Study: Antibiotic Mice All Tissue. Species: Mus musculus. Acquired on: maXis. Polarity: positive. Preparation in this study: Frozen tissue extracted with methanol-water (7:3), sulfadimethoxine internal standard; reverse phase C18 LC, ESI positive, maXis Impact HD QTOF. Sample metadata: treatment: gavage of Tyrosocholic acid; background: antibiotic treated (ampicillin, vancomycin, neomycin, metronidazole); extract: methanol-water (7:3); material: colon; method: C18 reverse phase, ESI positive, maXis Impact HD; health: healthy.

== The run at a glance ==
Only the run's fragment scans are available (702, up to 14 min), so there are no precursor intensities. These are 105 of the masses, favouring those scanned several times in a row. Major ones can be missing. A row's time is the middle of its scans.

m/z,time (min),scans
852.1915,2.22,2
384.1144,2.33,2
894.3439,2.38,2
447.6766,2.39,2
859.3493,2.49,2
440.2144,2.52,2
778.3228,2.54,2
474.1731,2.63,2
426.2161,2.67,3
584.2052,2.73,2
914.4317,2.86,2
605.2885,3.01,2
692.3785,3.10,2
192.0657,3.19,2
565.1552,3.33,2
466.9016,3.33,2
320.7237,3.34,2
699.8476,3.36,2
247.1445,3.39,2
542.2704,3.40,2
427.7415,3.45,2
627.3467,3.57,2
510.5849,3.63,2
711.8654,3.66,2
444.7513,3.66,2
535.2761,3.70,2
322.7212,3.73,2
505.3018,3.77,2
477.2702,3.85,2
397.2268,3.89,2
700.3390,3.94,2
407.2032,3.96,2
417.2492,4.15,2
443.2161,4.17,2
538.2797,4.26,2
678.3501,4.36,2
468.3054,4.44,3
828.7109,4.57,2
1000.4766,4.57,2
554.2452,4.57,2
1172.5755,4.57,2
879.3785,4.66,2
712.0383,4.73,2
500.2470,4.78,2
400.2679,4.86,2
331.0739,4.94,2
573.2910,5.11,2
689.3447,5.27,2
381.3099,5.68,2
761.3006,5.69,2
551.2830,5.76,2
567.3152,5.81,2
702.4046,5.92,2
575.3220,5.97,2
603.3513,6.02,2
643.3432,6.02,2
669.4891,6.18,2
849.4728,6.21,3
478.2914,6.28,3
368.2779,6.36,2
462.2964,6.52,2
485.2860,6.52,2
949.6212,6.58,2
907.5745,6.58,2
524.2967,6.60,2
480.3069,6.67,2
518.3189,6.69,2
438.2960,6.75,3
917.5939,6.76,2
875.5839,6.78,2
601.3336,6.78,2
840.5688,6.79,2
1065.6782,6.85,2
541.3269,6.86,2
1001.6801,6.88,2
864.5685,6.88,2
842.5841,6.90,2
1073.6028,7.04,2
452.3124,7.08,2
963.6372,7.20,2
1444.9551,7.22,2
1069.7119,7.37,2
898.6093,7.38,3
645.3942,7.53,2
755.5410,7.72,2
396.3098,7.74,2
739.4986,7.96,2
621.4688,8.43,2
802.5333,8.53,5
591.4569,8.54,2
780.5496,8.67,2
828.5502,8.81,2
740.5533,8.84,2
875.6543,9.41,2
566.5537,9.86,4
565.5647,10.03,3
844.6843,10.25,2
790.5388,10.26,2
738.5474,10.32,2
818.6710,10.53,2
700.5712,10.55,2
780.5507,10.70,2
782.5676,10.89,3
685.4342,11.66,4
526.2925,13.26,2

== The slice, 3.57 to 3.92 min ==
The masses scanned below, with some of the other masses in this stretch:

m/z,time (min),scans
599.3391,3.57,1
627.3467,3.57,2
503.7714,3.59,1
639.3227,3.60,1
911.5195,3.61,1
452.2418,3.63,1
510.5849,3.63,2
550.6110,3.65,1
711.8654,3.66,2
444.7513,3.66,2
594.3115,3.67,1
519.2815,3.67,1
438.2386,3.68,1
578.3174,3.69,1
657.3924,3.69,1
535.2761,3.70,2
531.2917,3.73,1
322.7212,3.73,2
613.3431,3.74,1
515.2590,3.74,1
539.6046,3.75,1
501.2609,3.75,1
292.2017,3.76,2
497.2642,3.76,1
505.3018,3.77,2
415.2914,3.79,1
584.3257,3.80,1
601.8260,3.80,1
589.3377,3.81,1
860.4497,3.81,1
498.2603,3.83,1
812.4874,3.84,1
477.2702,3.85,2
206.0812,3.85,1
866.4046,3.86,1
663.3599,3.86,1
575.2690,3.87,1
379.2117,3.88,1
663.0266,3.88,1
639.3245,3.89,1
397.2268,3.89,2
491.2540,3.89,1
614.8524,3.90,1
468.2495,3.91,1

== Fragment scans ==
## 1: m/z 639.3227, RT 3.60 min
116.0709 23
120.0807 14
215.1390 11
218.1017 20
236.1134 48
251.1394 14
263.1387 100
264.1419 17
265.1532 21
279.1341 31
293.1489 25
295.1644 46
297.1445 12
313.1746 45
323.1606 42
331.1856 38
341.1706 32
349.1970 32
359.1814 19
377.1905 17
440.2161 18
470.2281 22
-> Best ion formula, uncertain: C30H47N4O11+.
Peaks: 116.0709 C5H10NO2+; 120.0807 C8H10N+; 215.1390 C10H19N2O3+; 218.1017 C9H16NO5+; 236.1134 C9H18NO6+; 251.1394 C13H19N2O3+; 263.1387 C14H19N2O3+; 265.1532 C14H21N2O3+; 279.1341 C14H19N2O4+; 293.1489 C15H21N2O4+; 295.1644 C15H23N2O4+; 297.1445 C14H21N2O5+; 313.1746 C15H25N2O5+; 331.1856 C15H27N2O6+; 341.1706 C16H25N2O6+
Candidates for C30H46N4O11 [M+H]+, with the chance of each: CC(C)CC(NC(=O)C(NCC(=O)C(O)C(O)C(O)CO)C(C)O)C(=O)NC(Cc1ccccc1)C(=O)N1CCCC1C(=O)O (in silico), p=0.14; not listed, p=0.86

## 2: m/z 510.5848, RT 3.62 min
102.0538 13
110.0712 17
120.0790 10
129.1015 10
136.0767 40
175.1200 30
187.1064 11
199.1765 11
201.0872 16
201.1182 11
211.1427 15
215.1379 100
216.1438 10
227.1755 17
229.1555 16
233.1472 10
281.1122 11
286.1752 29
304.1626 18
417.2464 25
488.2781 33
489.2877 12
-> By mass alone: 102.0538 C4H8NO2+.

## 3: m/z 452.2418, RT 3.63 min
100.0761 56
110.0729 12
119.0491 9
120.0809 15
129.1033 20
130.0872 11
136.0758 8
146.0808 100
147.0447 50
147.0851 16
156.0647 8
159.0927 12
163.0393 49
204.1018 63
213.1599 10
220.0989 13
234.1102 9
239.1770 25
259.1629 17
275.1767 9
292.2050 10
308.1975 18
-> By mass alone: 146.0808 C6H12NO3+, 130.0872 C6H12NO2+, 129.1033 C6H13N2O+, 120.0809 C8H10N+. Commonly read as 120.0809 (phenylalanine immonium), though other structures fit.

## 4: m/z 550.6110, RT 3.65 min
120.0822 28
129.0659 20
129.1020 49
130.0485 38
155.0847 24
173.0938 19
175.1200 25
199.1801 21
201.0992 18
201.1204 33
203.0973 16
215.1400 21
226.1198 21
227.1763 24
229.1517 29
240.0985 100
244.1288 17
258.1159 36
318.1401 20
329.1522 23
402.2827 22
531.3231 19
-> No annotation.

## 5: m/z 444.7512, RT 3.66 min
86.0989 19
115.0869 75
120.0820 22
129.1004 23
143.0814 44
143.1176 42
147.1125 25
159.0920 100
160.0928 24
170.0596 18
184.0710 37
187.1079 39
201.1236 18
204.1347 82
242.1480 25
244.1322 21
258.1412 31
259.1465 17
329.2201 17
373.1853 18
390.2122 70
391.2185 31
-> By mass alone: 115.0869 C5H11N2O+.

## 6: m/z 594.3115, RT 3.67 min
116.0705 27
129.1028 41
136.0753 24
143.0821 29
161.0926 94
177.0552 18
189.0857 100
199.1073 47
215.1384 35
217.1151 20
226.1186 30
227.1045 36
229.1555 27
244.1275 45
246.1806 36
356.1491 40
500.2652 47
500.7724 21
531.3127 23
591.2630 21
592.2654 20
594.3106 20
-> Best ion formula, uncertain: C25H48N5O9S+. This ion alone may not settle the call.
Peaks: 116.0705 C5H10NO2+; 129.1028 C6H13N2O+; 136.0753 C8H10NO+; 143.0821 C6H11N2O2+; 161.0926 C6H13N2O3+; 177.0552 C10H9O3+; 189.0857 C7H13N2O4+; 199.1073 C9H15N2O3+; 215.1384 C10H19N2O3+; 226.1186 C10H16N3O3+; 229.1555 C11H21N2O3+; 244.1275 C10H18N3O4+; 246.1806 C11H24N3O3+; 594.3106 C25H48N5O9S+ (precursor)

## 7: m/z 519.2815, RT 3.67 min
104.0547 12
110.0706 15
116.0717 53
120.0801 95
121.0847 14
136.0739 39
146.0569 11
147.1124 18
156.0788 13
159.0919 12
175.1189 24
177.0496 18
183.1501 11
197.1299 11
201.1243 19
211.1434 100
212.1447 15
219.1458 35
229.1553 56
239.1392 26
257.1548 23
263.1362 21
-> Best ion formula, uncertain: C26H39N4O7+. Class: Carboxylic acids and derivatives. This scan alone may not settle the call.
Peaks: 110.0706 C5H8N3+; 116.0717 C5H10NO2+; 120.0801 C8H10N+; 147.1124 C6H15N2O2+; 159.0919 C10H11N2+; 175.1189 C6H15N4O2+; 177.0496 C5H9N2O5+; 183.1501 C10H19N2O+; 197.1299 C10H17N2O2+; 201.1243 C9H17N2O3+; 211.1434 C11H19N2O2+; 219.1458 C8H19N4O3+; 229.1553 C11H21N2O3+; 239.1392 C12H19N2O3+; 257.1548 C17H21O2+

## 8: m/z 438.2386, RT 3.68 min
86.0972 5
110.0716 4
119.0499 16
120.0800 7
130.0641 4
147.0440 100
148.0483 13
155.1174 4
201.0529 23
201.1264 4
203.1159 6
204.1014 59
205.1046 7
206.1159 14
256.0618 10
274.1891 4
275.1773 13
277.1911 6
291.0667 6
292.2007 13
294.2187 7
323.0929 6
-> [M+H]+ of C25H31N3O4; a weak lead is Dicoumaroyl Spermidine, O=C(C=Cc1ccc(O)cc1)NCCCCNCCCNC(=O)C=Cc1ccc(O)cc1 or something close to it.
Peaks: 86.0972 C5H12N+; 119.0499 C8H7O+; 120.0800 C8H10N+; 147.0440 C9H7O2+; 155.1174 C8H15N2O+; 203.1159 C12H15N2O+; 204.1014 C12H14NO2+; 206.1159 C12H16NO2+; 256.0618 C14H10NO4+; 274.1891 C16H24N3O+; 277.1911 C16H25N2O2+; 292.2007 C16H26N3O2+
Candidates for C25H31N3O4 [M+H]+, with the chance of each: Dicoumaroyl Spermidine, O=C(C=Cc1ccc(O)cc1)NCCCCNCCCNC(=O)C=Cc1ccc(O)cc1, p=0.26; O=C1CC(c2ccc(O)cc2)NCCCN(C(=O)C=Cc2ccc(O)cc2)CCCCN1, p=0.11; O=C1CC(c2ccc(O)cc2)NCCCCN(C(=O)C=Cc2ccc(O)cc2)CCCN1 (in silico), p=0.03; not listed, p=0.60

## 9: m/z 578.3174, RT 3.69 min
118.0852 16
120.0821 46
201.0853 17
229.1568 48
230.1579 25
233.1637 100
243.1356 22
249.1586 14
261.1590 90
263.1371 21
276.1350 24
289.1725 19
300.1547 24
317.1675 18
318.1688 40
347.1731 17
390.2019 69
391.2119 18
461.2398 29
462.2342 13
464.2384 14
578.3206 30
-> By mass alone: 118.0852 C5H12NO2+.

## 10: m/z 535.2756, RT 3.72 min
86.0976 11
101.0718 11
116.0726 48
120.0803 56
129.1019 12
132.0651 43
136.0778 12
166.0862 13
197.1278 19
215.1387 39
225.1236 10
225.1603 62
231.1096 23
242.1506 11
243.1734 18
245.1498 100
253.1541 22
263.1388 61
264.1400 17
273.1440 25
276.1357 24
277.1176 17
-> Likely formula C26H38N4O8 ([M+H]+, ion C26H39N4O8+). Class: Polypeptides.
Peaks: 86.0976 C5H12N+; 101.0718 C4H9N2O+; 120.0803 C8H10N+; 129.1019 C6H13N2O+; 132.0651 C5H10NO3+; 166.0862 C9H12NO2+; 197.1278 C10H17N2O2+; 215.1387 C10H19N2O3+; 225.1236 C11H17N2O3+; 225.1603 C12H21N2O2+; 242.1506 C11H20N3O3+; 243.1734 C17H23O+; 245.1498 C11H21N2O4+; 253.1541 C13H21N2O3+; 263.1388 C14H19N2O3+; 273.1440 C12H21N2O5+; 277.1176 C14H17N2O4+

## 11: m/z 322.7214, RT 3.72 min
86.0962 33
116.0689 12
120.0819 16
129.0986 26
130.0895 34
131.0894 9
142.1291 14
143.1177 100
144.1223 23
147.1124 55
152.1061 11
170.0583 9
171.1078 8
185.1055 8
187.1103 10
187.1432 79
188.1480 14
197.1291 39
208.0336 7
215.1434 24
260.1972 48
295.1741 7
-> By mass alone: 116.0689 C5H10NO2+, 86.0962 C5H12N+. Commonly read as 86.0962 (leucine or isoleucine immonium), though other structures fit.

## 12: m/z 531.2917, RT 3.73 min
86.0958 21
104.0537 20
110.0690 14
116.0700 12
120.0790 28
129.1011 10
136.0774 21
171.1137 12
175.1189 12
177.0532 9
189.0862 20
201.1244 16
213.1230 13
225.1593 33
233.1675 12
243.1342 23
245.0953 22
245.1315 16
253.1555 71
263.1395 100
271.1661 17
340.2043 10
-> By mass alone: 116.0700 C5H10NO2+, 86.0958 C5H12N+. Commonly read as 86.0958 (leucine or isoleucine immonium), though other structures fit.

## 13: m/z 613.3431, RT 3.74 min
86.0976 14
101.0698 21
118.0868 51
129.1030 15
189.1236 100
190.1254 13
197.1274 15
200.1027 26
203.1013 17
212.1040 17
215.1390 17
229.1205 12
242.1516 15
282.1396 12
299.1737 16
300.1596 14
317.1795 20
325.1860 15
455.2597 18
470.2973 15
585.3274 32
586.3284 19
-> By mass alone: 129.1030 C6H13N2O+, 118.0868 C5H12NO2+, 101.0698 C4H9N2O+, 86.0976 C5H12N+.

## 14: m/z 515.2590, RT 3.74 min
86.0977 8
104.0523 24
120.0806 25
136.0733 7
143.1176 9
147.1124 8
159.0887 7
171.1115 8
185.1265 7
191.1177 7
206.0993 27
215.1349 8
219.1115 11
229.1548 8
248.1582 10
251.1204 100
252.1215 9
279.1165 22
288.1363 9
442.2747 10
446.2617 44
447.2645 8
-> By mass alone: 120.0806 C8H10N+, 86.0977 C5H12N+. Commonly read as 120.0806 (phenylalanine immonium), though other structures fit.

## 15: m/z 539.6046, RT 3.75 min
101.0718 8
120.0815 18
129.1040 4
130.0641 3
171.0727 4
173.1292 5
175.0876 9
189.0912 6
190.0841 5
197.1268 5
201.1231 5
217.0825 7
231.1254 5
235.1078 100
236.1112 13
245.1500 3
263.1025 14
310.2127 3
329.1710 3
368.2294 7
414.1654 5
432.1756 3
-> By mass alone: 120.0815 C8H10N+, 101.0718 C4H9N2O+. Commonly read as 120.0815 (phenylalanine immonium), though other structures fit.

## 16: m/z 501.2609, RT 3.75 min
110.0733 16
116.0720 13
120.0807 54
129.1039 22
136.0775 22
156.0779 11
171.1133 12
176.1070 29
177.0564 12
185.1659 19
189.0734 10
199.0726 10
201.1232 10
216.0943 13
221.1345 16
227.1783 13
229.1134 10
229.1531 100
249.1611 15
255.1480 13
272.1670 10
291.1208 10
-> By mass alone: 120.0807 C8H10N+. Commonly read as 120.0807 (phenylalanine immonium), though other structures fit.

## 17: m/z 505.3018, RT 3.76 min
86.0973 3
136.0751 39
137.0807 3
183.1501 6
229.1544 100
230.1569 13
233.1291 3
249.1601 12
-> [M+H]+ of C26H40N4O6; a weak lead is CCC(C)C(NC(=O)C1CCCN1C(=O)C(NC(=O)C(N)Cc1ccc(O)cc1)C(C)CC)C(=O)O or something close to it. Class: Polypeptides.
Peaks: 136.0751 C8H10NO+; 183.1501 C10H19N2O+; 229.1544 C11H21N2O3+; 249.1601 C14H21N2O2+
Candidates for C26H40N4O6 [M+H]+, with the chance of each: CCC(C)C(NC(=O)C1CCCN1C(=O)C(NC(=O)C(N)Cc1ccc(O)cc1)C(C)CC)C(=O)O, p=0.38; CCC(C)C(NC(=O)C1CCCN1C(=O)C(CC(C)C)NC(=O)C(N)Cc1ccc(O)cc1)C(=O)O (in silico), p=0.03; CCC(C)C(NC(=O)C(N)Cc1ccc(O)cc1)C(=O)N1CCCC1C(=O)NC(CC(C)C)C(=O)O (in silico), p=0.03; not listed, p=0.56

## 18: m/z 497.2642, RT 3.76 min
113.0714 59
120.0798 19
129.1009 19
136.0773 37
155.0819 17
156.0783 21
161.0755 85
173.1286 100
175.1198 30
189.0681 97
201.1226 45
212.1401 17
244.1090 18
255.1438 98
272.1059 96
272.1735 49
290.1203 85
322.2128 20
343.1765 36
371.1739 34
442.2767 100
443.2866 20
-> Best ion formula, uncertain: C28H37N2O6+. This scan alone may not settle the call.
Peaks: 113.0714 C5H9N2O+; 120.0798 C8H10N+; 129.1009 C6H13N2O+; 155.0819 C7H11N2O2+; 173.1286 C8H17N2O2+; 189.0681 C15H9+; 201.1226 C9H17N2O3+; 272.1059 C19H14NO+
Candidates for C28H36N2O6 [M+H]+, with the chance of each: COc1cc(C=CC(=O)NCCCCCCCCNC(=O)C=Cc2ccc(O)c(OC)c2)ccc1O, p=0.17; not listed, p=0.83

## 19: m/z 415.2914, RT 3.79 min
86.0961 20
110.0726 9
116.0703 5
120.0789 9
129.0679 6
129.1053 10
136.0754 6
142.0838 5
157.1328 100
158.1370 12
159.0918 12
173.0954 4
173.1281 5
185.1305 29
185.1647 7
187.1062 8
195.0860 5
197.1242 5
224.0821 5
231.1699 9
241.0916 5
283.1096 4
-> Likely formula C20H38N4O5 ([M+H]+, ion C20H39N4O5+). Class: Polypeptides.
Peaks: 86.0961 C5H12N+; 116.0703 C5H10NO2+; 136.0754 C8H10NO+; 157.1328 C8H17N2O+; 159.0918 C10H11N2+; 173.0954 C12H13O+; 173.1281 C8H17N2O2+; 185.1305 C14H17+; 185.1647 C10H21N2O+; 187.1062 C8H15N2O3+; 195.0860 C8H11N4O2+; 197.1242 C5H17N4O4+; 231.1699 C11H23N2O3+

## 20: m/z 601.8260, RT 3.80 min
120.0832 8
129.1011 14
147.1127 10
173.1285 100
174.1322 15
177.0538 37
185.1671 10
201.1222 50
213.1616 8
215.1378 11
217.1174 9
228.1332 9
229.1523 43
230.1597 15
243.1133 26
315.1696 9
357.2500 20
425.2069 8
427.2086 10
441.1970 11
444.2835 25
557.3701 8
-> No annotation.

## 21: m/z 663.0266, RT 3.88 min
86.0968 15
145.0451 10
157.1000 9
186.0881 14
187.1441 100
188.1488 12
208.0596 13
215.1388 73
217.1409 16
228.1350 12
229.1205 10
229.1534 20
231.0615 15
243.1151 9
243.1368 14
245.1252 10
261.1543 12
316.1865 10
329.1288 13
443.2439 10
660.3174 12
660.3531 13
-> By mass alone: 86.0968 C5H12N+.

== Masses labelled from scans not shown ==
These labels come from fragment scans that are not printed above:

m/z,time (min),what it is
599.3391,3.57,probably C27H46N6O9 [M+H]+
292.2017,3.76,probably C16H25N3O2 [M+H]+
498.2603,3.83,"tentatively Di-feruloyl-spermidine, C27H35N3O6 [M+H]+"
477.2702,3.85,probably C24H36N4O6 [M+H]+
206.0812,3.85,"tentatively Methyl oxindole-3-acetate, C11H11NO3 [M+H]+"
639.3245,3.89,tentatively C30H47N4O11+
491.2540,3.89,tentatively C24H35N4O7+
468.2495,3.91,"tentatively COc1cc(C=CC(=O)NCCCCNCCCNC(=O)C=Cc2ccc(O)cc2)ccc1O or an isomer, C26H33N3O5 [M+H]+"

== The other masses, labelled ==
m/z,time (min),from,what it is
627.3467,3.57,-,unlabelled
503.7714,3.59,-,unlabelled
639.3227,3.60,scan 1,tentatively C30H47N4O11+
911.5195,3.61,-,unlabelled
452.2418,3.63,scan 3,unlabelled
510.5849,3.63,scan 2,unlabelled
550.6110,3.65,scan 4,unlabelled
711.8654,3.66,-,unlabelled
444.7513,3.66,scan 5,unlabelled
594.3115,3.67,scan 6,tentatively C25H48N5O9S+
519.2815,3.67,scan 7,tentatively C26H39N4O7+
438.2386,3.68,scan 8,"tentatively Dicoumaroyl Spermidine or an isomer, C25H31N3O4 [M+H]+"
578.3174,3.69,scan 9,unlabelled
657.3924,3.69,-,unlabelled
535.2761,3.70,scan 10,probably C26H38N4O8 [M+H]+
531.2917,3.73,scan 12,unlabelled
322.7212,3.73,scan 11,unlabelled
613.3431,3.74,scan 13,unlabelled
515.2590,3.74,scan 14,unlabelled
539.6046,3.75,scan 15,unlabelled
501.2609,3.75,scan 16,unlabelled
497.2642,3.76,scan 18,tentatively C28H37N2O6+
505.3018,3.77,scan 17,"tentatively CCC(C)C(NC(=O)C1CCCN1C(=O)C(NC(=O)C(N)Cc1ccc(O)cc1)C(C)CC)C(=O)O or an isomer, C26H40N4O6 [M+H]+"
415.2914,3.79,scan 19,probably C20H38N4O5 [M+H]+
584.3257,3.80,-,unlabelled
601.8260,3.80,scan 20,unlabelled
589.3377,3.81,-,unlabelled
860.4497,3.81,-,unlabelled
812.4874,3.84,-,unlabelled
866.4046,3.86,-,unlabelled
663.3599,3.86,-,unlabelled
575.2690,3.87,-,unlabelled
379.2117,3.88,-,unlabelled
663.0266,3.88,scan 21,unlabelled
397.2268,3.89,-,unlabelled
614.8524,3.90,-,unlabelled